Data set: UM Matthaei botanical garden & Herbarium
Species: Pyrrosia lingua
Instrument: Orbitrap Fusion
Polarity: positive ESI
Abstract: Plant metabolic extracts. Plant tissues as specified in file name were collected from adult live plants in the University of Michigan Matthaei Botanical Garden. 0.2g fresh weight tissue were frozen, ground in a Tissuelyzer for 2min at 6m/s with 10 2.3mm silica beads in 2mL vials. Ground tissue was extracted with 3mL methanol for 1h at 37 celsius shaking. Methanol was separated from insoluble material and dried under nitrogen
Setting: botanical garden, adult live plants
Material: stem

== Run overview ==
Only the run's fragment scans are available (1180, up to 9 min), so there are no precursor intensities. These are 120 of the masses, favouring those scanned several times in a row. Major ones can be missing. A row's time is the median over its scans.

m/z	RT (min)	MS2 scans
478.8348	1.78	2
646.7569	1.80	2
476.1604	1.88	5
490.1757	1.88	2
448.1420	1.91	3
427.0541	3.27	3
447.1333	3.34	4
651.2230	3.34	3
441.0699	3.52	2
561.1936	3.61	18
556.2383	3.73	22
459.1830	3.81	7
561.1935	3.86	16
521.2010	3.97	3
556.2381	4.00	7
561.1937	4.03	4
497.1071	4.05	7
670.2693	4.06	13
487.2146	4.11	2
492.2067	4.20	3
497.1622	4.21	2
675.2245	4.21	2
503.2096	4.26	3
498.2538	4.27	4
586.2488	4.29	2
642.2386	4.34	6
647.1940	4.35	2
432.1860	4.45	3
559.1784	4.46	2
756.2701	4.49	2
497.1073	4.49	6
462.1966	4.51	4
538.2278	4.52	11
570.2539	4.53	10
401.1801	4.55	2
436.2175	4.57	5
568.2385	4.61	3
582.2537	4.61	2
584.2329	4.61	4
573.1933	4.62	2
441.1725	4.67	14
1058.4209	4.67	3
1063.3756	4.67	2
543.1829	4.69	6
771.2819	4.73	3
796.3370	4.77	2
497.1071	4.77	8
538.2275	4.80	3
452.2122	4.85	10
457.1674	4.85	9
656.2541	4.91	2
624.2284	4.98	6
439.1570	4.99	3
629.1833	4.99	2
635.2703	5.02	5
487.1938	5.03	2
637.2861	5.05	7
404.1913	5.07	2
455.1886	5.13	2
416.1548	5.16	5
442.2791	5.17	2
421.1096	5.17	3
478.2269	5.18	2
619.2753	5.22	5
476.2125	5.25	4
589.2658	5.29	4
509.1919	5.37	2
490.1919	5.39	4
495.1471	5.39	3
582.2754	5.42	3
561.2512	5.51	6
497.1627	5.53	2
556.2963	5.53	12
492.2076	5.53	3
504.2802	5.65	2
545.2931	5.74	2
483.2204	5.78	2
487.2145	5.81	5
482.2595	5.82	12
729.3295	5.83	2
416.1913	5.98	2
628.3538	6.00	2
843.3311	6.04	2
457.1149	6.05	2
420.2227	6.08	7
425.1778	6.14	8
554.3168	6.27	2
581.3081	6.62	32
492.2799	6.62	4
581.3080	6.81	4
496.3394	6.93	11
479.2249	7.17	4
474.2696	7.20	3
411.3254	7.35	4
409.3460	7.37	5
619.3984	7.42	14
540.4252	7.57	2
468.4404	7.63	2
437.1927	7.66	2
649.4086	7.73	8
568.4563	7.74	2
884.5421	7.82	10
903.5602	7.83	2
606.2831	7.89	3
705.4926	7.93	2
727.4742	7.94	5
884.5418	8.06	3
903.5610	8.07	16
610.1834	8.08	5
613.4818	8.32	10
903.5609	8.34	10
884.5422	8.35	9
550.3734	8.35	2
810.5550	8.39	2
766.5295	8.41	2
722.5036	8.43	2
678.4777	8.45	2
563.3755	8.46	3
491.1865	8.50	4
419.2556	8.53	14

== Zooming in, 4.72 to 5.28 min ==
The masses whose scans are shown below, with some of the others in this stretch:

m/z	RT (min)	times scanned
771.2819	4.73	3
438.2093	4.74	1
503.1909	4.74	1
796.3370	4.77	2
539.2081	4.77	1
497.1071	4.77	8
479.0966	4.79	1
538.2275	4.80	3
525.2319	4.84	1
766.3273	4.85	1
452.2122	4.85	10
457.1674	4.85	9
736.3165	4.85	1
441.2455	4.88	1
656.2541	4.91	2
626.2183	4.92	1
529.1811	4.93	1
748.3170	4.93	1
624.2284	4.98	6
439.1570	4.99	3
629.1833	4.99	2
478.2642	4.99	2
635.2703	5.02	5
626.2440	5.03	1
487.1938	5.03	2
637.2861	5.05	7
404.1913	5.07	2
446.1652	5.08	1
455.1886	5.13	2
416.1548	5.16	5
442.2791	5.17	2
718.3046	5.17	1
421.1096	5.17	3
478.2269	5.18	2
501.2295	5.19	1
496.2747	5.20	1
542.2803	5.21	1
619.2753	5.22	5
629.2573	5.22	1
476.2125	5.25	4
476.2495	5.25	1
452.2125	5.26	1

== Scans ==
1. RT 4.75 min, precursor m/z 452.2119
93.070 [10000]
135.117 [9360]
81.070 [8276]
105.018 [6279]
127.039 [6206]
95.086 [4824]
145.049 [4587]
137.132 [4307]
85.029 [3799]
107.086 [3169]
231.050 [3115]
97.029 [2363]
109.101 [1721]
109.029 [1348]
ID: Likely formula C19H30O11 ([M+NH4]+, ion C19H34NO11+). Estimated probability 0.99.
Peaks: 81.070: C6H9+ | 85.029: C4H5O2+ | 93.070: C7H9+ | 95.086: C7H11+ | 97.029: C5H5O2+ | 105.018: C3H5O4+ | 107.086: C8H11+ | 109.029: C6H5O2+ | 109.101: C8H13+ | 127.039: C6H7O3+ | 135.117: C10H15+ | 137.132: C10H17+ | 145.049: C6H9O4+ | 231.050: C9H11O7+

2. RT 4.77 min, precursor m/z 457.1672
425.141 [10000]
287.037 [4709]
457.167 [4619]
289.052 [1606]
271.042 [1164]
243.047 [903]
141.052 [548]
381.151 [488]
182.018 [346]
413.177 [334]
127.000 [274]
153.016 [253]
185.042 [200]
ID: Comes out with scan 1, and together they fit one molecule, C19H30O11, as [M+NH4]+ there and [M+Na]+ here. The ion is then C19H30NaO11+.
Peaks: 141.052: C5H10NaO3+ | 243.047: C8H12NaO7+ | 271.042: C9H12NaO8+ (loss of C10H18O3) | 287.037: C9H12NaO9+ (loss of C10H18O2) | 289.052: C9H14NaO9+ (loss of C10H16O2) | 381.151: C17H26NaO8+ (loss of C2H4O3) | 425.141: C18H26NaO10+ (loss of CH4O) | 457.167: precursor

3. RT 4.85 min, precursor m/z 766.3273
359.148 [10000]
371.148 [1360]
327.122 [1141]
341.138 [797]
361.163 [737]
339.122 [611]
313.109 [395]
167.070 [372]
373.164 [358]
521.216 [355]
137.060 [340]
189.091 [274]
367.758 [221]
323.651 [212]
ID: Likely formula C37H48O16 ([M+NH4]+, ion C37H52NO16+). Estimated probability 0.98. Likely class: 2-arylbenzofuran flavonoids.
Peaks: 327.122: C19H19O5+ | 339.122: C20H19O5+ | 341.138: C20H21O5+ | 359.148: C20H23O6+ | 361.163: C20H25O6+ | 371.148: C21H23O6+

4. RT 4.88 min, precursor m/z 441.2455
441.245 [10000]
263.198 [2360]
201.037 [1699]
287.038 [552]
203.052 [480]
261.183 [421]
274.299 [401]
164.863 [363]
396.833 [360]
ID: Likely formula C21H38O8 ([M+Na]+, ion C21H38NaO8+). Estimated probability 0.95.
Peaks: 201.037: C6H10NaO6+ | 203.052: C6H12NaO6+ | 261.183: C15H26NaO2+ (loss of C6H12O6) | 263.198: C15H28NaO2+ (loss of C6H10O6) | 441.245: precursor

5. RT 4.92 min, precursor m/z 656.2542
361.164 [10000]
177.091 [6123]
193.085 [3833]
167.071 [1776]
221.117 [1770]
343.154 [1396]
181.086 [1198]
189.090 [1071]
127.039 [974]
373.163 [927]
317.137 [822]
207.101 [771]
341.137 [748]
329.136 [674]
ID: Likely formula C30H38O15 ([M+NH4]+, ion C30H42NO15+). Estimated probability 0.97. Likely class: 2-arylbenzofuran flavonoids.
Peaks: 127.039: C6H7O3+ | 167.071: C9H11O3+ | 177.091: C11H13O2+ | 181.086: C10H13O3+ | 189.090: C12H13O2+ | 193.085: C11H13O3+ | 207.101: C12H15O3+ | 221.117: C13H17O3+ | 341.137: C20H21O5+ | 343.154: C20H23O5+ | 361.164: C20H25O6+ | 373.163: C21H25O6+
Structure candidates for C30H38O15 [M+NH4]+, most likely first: COc1cc(C2Oc3c(OC)cc(CCCO)cc3C2COC2OC(COC(=O)CC(=O)O)C(O)C(O)C2O)cc(OC)c1O (in silico) (12%) | other (88%)

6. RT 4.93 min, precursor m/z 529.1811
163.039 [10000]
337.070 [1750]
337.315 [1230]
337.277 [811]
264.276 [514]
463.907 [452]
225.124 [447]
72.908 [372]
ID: Best ion formula, uncertain: C29H30NaO8+. Another ion of the same compound would help confirm this. Estimated probability 0.51.
Peaks: 163.039: C9H7O3+ | 225.124: C14H18NaO+

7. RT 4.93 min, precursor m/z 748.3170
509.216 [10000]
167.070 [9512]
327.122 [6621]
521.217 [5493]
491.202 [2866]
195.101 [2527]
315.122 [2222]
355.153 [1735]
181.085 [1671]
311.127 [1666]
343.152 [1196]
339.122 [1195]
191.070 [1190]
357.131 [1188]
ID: Ranked ion formulas (unconfirmed): C30H55NO18P+ 0.14.

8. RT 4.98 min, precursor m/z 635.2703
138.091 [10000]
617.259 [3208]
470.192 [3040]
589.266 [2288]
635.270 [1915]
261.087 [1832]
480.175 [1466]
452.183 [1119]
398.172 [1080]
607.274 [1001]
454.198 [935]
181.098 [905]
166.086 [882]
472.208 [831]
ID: Likely formula C33H38N4O9 ([M+H]+, ion C33H39N4O9+). Estimated probability 0.92. Likely class: Tetrapyrroles and derivatives.
Peaks: 138.091: C8H12NO+ | 166.086: C9H12NO2+ | 181.098: C9H13N2O2+ | 261.087: C13H13N2O4+ | 398.172: C21H24N3O5+ | 454.198: C24H28N3O6+ (loss of C9H11NO3) | 470.192: C24H28N3O7+ (loss of C9H11NO2) | 472.208: C24H30N3O7+ (loss of C9H9NO2) | 480.175: C25H26N3O7+ (loss of C8H13NO2) | 589.266: C32H37N4O7+ (loss of CH2O2) | 607.274: C32H39N4O8+ (loss of CO) | 617.259: C33H37N4O8+ (loss of H2O) | 635.270: precursor

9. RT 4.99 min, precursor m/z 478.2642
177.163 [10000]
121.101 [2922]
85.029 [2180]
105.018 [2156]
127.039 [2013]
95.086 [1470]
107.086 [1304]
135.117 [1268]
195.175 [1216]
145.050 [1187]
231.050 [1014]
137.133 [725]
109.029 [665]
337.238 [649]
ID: Likely formula C22H36O10 ([M+NH4]+, ion C22H40NO10+). Estimated probability 0.98.
Peaks: 85.029: C4H5O2+ | 95.086: C7H11+ | 105.018: C3H5O4+ | 107.086: C8H11+ | 109.029: C6H5O2+ | 121.101: C9H13+ | 127.039: C6H7O3+ | 135.117: C10H15+ | 137.133: C10H17+ | 145.050: C6H9O4+ | 177.163: C13H21+ | 195.175: C13H23O+ | 231.050: C9H11O7+ | 337.238: C20H33O4+ (loss of C2H7NO6)

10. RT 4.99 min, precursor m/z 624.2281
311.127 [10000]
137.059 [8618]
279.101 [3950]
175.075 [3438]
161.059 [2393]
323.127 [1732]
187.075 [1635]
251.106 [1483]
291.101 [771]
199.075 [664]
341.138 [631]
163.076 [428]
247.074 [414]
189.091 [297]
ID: Likely formula C29H34O14 ([M+NH4]+, ion C29H38NO14+). Estimated probability 0.91. Likely class: 2-arylbenzofuran flavonoids.
Peaks: 137.059: C8H9O2+ | 161.059: C10H9O2+ | 163.076: C10H11O2+ | 175.075: C11H11O2+ | 187.075: C12H11O2+ | 199.075: C13H11O2+ | 247.074: C17H11O2+ | 251.106: C17H15O2+ | 279.101: C18H15O3+ | 291.101: C19H15O3+ | 311.127: C19H19O4+ | 323.127: C20H19O4+ | 341.138: C20H21O5+
Structure candidates for C29H34O14 [M+NH4]+, most likely first: COc1cc(C2Oc3c(OC)cc(C=CCOC4OC(COC(=O)CC(=O)O)C(O)C(O)C4O)cc3C2CO)ccc1O (in silico) (10%) | other (90%)

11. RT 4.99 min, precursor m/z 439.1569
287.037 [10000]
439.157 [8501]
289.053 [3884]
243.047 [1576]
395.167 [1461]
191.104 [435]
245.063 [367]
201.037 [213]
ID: Likely formula C19H28O10 ([M+Na]+, ion C19H28NaO10+). Estimated probability 0.95.
Peaks: 191.104: C10H16NaO2+ | 243.047: C8H12NaO7+ (loss of C11H16O3) | 287.037: C9H12NaO9+ (loss of C10H16O) | 289.053: C9H14NaO9+ (loss of C10H14O) | 395.167: C18H28NaO8+ (loss of CO2) | 439.157: precursor

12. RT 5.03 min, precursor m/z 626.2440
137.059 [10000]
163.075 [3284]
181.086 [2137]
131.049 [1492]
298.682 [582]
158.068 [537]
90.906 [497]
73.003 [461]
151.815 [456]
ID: Ion formula C29H40NO14+; adduct and structure open. Estimated probability 0.96.
Peaks: 131.049: C9H7O+ | 137.059: C8H9O2+ | 163.075: C10H11O2+ | 181.086: C10H13O3+

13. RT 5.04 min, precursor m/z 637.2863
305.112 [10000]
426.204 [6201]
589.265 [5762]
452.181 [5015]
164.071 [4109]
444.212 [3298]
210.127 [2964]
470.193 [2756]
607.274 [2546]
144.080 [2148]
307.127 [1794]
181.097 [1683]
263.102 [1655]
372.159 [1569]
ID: Ranked ion formulas (unconfirmed): C33H41N4O9+ 0.15. Precursor loses CH2O to 607.274. By mass alone: 144.080 C10H10N+.

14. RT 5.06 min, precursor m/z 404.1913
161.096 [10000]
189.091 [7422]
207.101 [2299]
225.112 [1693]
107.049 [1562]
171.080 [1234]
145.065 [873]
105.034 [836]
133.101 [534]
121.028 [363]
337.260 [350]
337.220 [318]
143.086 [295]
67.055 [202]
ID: Likely formula C18H26O9 ([M+NH4]+, ion C18H30NO9+). Estimated probability 0.99.
Peaks: 105.034: C7H5O+ | 107.049: C7H7O+ | 133.101: C10H13+ | 145.065: C10H9O+ | 161.096: C11H13O+ | 171.080: C12H11O+ | 189.091: C12H13O2+ | 207.101: C12H15O3+ (loss of C6H15NO6) | 225.112: C12H17O4+ (loss of C6H13NO5)

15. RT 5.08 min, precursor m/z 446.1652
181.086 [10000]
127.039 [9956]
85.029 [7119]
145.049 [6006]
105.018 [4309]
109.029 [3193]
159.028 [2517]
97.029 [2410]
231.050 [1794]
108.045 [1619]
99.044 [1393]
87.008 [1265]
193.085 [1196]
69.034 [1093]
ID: Likely formula C19H24O11 ([M+NH4]+, ion C19H28NO11+). Estimated probability 0.97. Likely class: Organooxygen compounds.
Peaks: 69.034: C4H5O+ | 85.029: C4H5O2+ | 87.008: C3H3O3+ | 97.029: C5H5O2+ | 99.044: C5H7O2+ | 105.018: C3H5O4+ | 109.029: C6H5O2+ | 127.039: C6H7O3+ | 145.049: C6H9O4+ | 159.028: C6H7O5+ | 181.086: C10H13O3+ | 193.085: C11H13O3+ | 231.050: C9H11O7+
Structure candidates for C19H24O11 [M+NH4]+, most likely first: C=CCc1cc(OC)c(O)c(OC2OC(COC(=O)CC(=O)O)C(O)C(O)C2O)c1 (in silico) (11%) | other (89%)

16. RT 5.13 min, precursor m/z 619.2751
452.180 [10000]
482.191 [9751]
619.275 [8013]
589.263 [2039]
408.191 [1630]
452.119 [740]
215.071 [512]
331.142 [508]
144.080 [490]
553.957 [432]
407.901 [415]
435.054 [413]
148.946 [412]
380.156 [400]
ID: Likely formula C33H38N4O8 ([M+H]+, ion C33H39N4O8+). Estimated probability 0.74.
Peaks: 215.071: C13H11O3+ | 408.191: C23H26N3O4+ | 452.180: C24H26N3O6+ (loss of C9H13NO2) | 482.191: C25H28N3O7+ (loss of C8H11NO) | 619.275: precursor

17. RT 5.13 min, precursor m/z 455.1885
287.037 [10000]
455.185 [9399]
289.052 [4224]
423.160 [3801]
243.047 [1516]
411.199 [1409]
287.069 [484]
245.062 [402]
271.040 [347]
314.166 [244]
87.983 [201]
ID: Precursor loses CO2 to 411.199.

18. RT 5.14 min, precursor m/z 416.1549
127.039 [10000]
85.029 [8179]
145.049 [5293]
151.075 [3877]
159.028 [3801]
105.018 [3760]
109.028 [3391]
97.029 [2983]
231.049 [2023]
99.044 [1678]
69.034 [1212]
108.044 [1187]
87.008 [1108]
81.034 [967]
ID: Likely formula C18H22O10 ([M+NH4]+, ion C18H26NO10+). Estimated probability 0.99.
Peaks: 69.034: C4H5O+ | 81.034: C5H5O+ | 85.029: C4H5O2+ | 87.008: C3H3O3+ | 97.029: C5H5O2+ | 99.044: C5H7O2+ | 105.018: C3H5O4+ | 109.028: C6H5O2+ | 127.039: C6H7O3+ | 145.049: C6H9O4+ | 151.075: C9H11O2+ | 159.028: C6H7O5+ | 231.049: C9H11O7+ (loss of C9H15NO3)

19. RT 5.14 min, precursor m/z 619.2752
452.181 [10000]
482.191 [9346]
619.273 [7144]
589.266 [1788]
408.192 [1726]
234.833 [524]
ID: Likely formula C33H38N4O8 ([M+H]+, ion C33H39N4O8+). Estimated probability 0.75.
Peaks: 408.192: C23H26N3O4+ | 452.181: C24H26N3O6+ (loss of C9H13NO2) | 482.191: C25H28N3O7+ (loss of C8H11NO) | 589.266: C32H37N4O7+ (loss of CH2O) | 619.273: precursor

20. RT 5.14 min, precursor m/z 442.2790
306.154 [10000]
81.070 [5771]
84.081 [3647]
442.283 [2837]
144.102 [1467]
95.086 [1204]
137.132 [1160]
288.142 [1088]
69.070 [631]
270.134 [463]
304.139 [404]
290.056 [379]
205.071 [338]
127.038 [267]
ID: Ion formula C23H40NO7+; adduct and structure open. A better scan would help confirm this. Estimated probability 0.94.
Peaks: 69.070: C5H9+ | 81.070: C6H9+ | 95.086: C7H11+ | 137.132: C10H17+ | 270.134: C13H20NO5+ (loss of C10H20O2) | 304.139: C13H22NO7+ (loss of C10H18) | 306.154: C13H24NO7+ (loss of C10H16) | 442.283: precursor

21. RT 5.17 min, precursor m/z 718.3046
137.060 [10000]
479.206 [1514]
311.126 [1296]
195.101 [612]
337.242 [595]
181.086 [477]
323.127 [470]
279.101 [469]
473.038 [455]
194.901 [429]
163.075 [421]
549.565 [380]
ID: Likely formula C36H44O14 ([M+NH4]+, ion C36H48NO14+). A better scan would help confirm this. Estimated probability 0.87.
Peaks: 137.060: C8H9O2+ | 163.075: C10H11O2+ | 181.086: C10H13O3+ | 195.101: C11H15O3+ | 279.101: C18H15O3+ | 323.127: C20H19O4+ | 479.206: C28H31O7+

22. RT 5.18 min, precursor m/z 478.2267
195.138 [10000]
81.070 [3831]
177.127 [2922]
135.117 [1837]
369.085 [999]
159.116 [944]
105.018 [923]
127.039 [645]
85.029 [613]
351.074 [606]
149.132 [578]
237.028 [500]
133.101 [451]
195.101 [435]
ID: Likely formula C21H32O11 ([M+NH4]+, ion C21H36NO11+). Estimated probability 0.94.
Peaks: 81.070: C6H9+ | 85.029: C4H5O2+ | 105.018: C3H5O4+ | 127.039: C6H7O3+ | 133.101: C10H13+ | 135.117: C10H15+ | 149.132: C11H17+ | 159.116: C12H15+ | 177.127: C12H17O+ | 195.101: C11H15O3+ | 195.138: C12H19O2+

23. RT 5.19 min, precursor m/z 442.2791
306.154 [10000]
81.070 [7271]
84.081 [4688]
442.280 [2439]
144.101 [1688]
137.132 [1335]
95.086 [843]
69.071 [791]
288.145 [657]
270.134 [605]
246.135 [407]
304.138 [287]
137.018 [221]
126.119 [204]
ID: Ion formula C23H40NO7+; adduct and structure open. A better scan would help confirm this. Estimated probability 0.90.
Peaks: 69.071: C5H9+ | 81.070: C6H9+ | 95.086: C7H11+ | 137.132: C10H17+ | 246.135: C11H20NO5+ (loss of C12H20O2) | 270.134: C13H20NO5+ (loss of C10H20O2) | 288.145: C13H22NO6+ (loss of C10H18O) | 306.154: C13H24NO7+ (loss of C10H16) | 442.280: precursor

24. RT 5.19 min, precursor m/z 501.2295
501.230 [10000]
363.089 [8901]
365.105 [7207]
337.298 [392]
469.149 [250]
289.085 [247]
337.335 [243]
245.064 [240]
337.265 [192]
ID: Best ion formula, uncertain: C22H38NaO11+. Estimated probability 0.83.
Peaks: 363.089: C12H20NaO11+ (loss of C10H18) | 365.105: C12H22NaO11+ (loss of C10H16) | 501.230: precursor

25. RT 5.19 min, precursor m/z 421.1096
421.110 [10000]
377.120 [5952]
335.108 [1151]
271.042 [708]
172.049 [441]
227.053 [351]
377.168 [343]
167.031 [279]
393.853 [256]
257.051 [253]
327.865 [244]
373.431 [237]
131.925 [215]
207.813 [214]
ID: Appears at about the same time as scan 18, and together they fit one molecule, C18H22O10, as [M+NH4]+ there and [M+Na]+ here. So this ion is probably C18H22NaO10+.
Peaks: 167.031: C6H8NaO4+ | 227.053: C8H12NaO6+ (loss of C10H10O4) | 257.051: C7H13O10+ (loss of C11H9Na) | 271.042: C9H12NaO8+ (loss of C9H10O2) | 377.120: C17H22NaO8+ (loss of CO2) | 421.110: precursor

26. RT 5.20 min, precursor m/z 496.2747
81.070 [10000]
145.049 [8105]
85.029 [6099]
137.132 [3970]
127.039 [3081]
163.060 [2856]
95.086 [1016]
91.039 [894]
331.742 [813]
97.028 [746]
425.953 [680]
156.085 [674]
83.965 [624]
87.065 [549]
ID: Tentatively Jasminoside N, CC(C)=CCCC(C)=CCOC1OC(COC2OC(CO)C(O)C(O)C2O)C(O)C(O)C1O or a related isomer (C22H38O11, [M+NH4]+). Estimated probability 0.51. Likely class: Prenol lipids.
Peaks: 81.070: C6H9+ | 85.029: C4H5O2+ | 91.039: C3H7O3+ | 95.086: C7H11+ | 97.028: C5H5O2+ | 127.039: C6H7O3+ | 137.132: C10H17+ | 145.049: C6H9O4+ | 163.060: C6H11O5+
Structure candidates for C22H38O11 [M+NH4]+, most likely first: Jasminoside N, CC(C)=CCCC(C)=CCOC1OC(COC2OC(CO)C(O)C(O)C2O)C(O)C(O)C1O (12%) | C=CC(C)(CCC=C(C)C)OC1OC(CO)C(OC2OC(CO)C(O)C(O)C2O)C(O)C1O (9%) | CC(C)=CCCC(C)=CCOC1OC(CO)C(OC2OC(CO)C(O)C(O)C2O)C(O)C1O (6%) | C=CC(C)(CCC=C(C)C)OC1OC(COC2OC(CO)C(O)C(O)C2O)C(O)C(O)C1O (in silico) (3%) | other (70%)

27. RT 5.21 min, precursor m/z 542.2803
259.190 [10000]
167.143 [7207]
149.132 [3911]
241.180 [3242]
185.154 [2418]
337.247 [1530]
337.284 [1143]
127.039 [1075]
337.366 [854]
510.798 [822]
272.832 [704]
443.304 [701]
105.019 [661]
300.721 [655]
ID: Best ion formula, uncertain: C23H44NO13+. Estimated probability 0.79.
Peaks: 105.019: C3H5O4+ | 127.039: C6H7O3+ | 149.132: C11H17+ | 167.143: C11H19O+ | 185.154: C11H21O2+ | 241.180: C14H25O3+ | 259.190: C14H27O4+

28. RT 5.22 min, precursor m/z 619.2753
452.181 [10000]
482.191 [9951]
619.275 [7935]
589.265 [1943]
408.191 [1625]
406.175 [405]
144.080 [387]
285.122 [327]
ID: Likely formula C33H38N4O8 ([M+H]+, ion C33H39N4O8+). Estimated probability 0.75.
Peaks: 406.175: C23H24N3O4+ | 408.191: C23H26N3O4+ | 452.181: C24H26N3O6+ (loss of C9H13NO2) | 482.191: C25H28N3O7+ (loss of C8H11NO) | 589.265: C32H37N4O7+ (loss of CH2O) | 619.275: precursor

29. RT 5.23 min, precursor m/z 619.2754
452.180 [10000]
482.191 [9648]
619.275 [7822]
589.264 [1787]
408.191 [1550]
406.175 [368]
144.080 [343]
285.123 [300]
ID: Likely formula C33H38N4O8 ([M+H]+, ion C33H39N4O8+). Estimated probability 0.75.
Peaks: 408.191: C23H26N3O4+ | 452.180: C24H26N3O6+ (loss of C9H13NO2) | 482.191: C25H28N3O7+ (loss of C8H11NO) | 589.264: C32H37N4O7+ (loss of CH2O) | 619.275: precursor

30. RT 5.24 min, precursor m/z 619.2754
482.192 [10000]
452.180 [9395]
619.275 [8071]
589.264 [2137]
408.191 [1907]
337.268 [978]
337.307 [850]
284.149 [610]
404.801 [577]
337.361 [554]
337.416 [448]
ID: Likely formula C33H38N4O8 ([M+H]+, ion C33H39N4O8+). Estimated probability 0.74.
Peaks: 284.149: C14H22NO5+ | 408.191: C23H26N3O4+ | 452.180: C24H26N3O6+ (loss of C9H13NO2) | 482.192: C25H28N3O7+ (loss of C8H11NO) | 589.264: C32H37N4O7+ (loss of CH2O) | 619.275: precursor

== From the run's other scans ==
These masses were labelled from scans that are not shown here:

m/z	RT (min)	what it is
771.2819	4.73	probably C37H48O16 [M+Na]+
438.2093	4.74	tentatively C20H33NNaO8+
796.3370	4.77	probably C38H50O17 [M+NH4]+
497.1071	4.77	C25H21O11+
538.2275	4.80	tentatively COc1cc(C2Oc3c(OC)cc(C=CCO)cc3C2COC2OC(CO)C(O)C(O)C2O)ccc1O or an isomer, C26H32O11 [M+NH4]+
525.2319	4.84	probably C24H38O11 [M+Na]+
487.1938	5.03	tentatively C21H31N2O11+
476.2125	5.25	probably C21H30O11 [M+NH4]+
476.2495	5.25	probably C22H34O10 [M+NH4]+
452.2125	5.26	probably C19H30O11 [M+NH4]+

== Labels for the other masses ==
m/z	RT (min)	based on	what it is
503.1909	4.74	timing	probably [M+H-H2O]+ of the molecule that gives 538.2275 (C26H32O11)
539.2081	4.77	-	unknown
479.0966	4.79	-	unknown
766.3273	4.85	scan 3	probably C37H48O16 [M+NH4]+
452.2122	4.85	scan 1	probably C19H30O11 [M+NH4]+
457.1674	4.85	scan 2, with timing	probably [M+Na]+ of the molecule that gives 452.2122 (C19H30O11)
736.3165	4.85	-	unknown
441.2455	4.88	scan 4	probably C21H38O8 [M+Na]+
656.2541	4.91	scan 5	probably C30H38O15 [M+NH4]+
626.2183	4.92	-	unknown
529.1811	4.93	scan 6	tentatively C29H30NaO8+
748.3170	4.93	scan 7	unknown
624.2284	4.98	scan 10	probably C29H34O14 [M+NH4]+
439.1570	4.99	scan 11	probably C19H28O10 [M+Na]+
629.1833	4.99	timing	probably [M+Na]+ of the molecule that gives 624.2284 (C29H34O14)
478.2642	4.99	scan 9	probably C22H36O10 [M+NH4]+
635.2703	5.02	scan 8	probably C33H38N4O9 [M+H]+
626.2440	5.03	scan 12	C29H40NO14+
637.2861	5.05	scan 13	unknown
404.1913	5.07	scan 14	probably C18H26O9 [M+NH4]+
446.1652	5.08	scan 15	probably C19H24O11 [M+NH4]+
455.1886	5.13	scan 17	unknown
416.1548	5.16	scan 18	probably C18H22O10 [M+NH4]+
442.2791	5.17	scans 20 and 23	probably C23H40NO7+
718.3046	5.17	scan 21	probably C36H44O14 [M+NH4]+
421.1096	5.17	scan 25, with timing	probably [M+Na]+ of the molecule that gives 416.1548 (C18H22O10)
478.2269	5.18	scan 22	probably C21H32O11 [M+NH4]+
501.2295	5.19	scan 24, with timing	probably [M+Na]+ of the molecule that gives 496.2747 (tentatively Jasminoside N or an isomer)
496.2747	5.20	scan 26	tentatively Jasminoside N or an isomer, C22H38O11 [M+NH4]+
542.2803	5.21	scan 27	tentatively C23H44NO13+
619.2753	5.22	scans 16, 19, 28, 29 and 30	probably C33H38N4O8 [M+H]+
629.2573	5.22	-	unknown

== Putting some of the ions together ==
- At 4.80 min, 2 masses probably come from one molecule, tentatively COc1cc(C2Oc3c(OC)cc(C=CCO)cc3C2COC2OC(CO)C(O)C(O)C2O)ccc1O or an isomer (C26H32O11): 538.2275 [M+NH4]+ and 503.1909 [M+H-H2O]+.
- At 4.85 min, 2 masses probably come from one molecule, C19H30O11: 452.2122 [M+NH4]+ and 457.1674 [M+Na]+.
- At 4.98 min, 2 masses probably come from one molecule, C29H34O14: 624.2284 [M+NH4]+ and 629.1833 [M+Na]+.
- At 5.16 min, 2 masses probably come from one molecule, C18H22O10: 416.1548 [M+NH4]+ and 421.1096 [M+Na]+.
- At 5.20 min, 2 masses probably come from one molecule, tentatively Jasminoside N or an isomer (C22H38O11): 496.2747 [M+NH4]+ and 501.2295 [M+Na]+.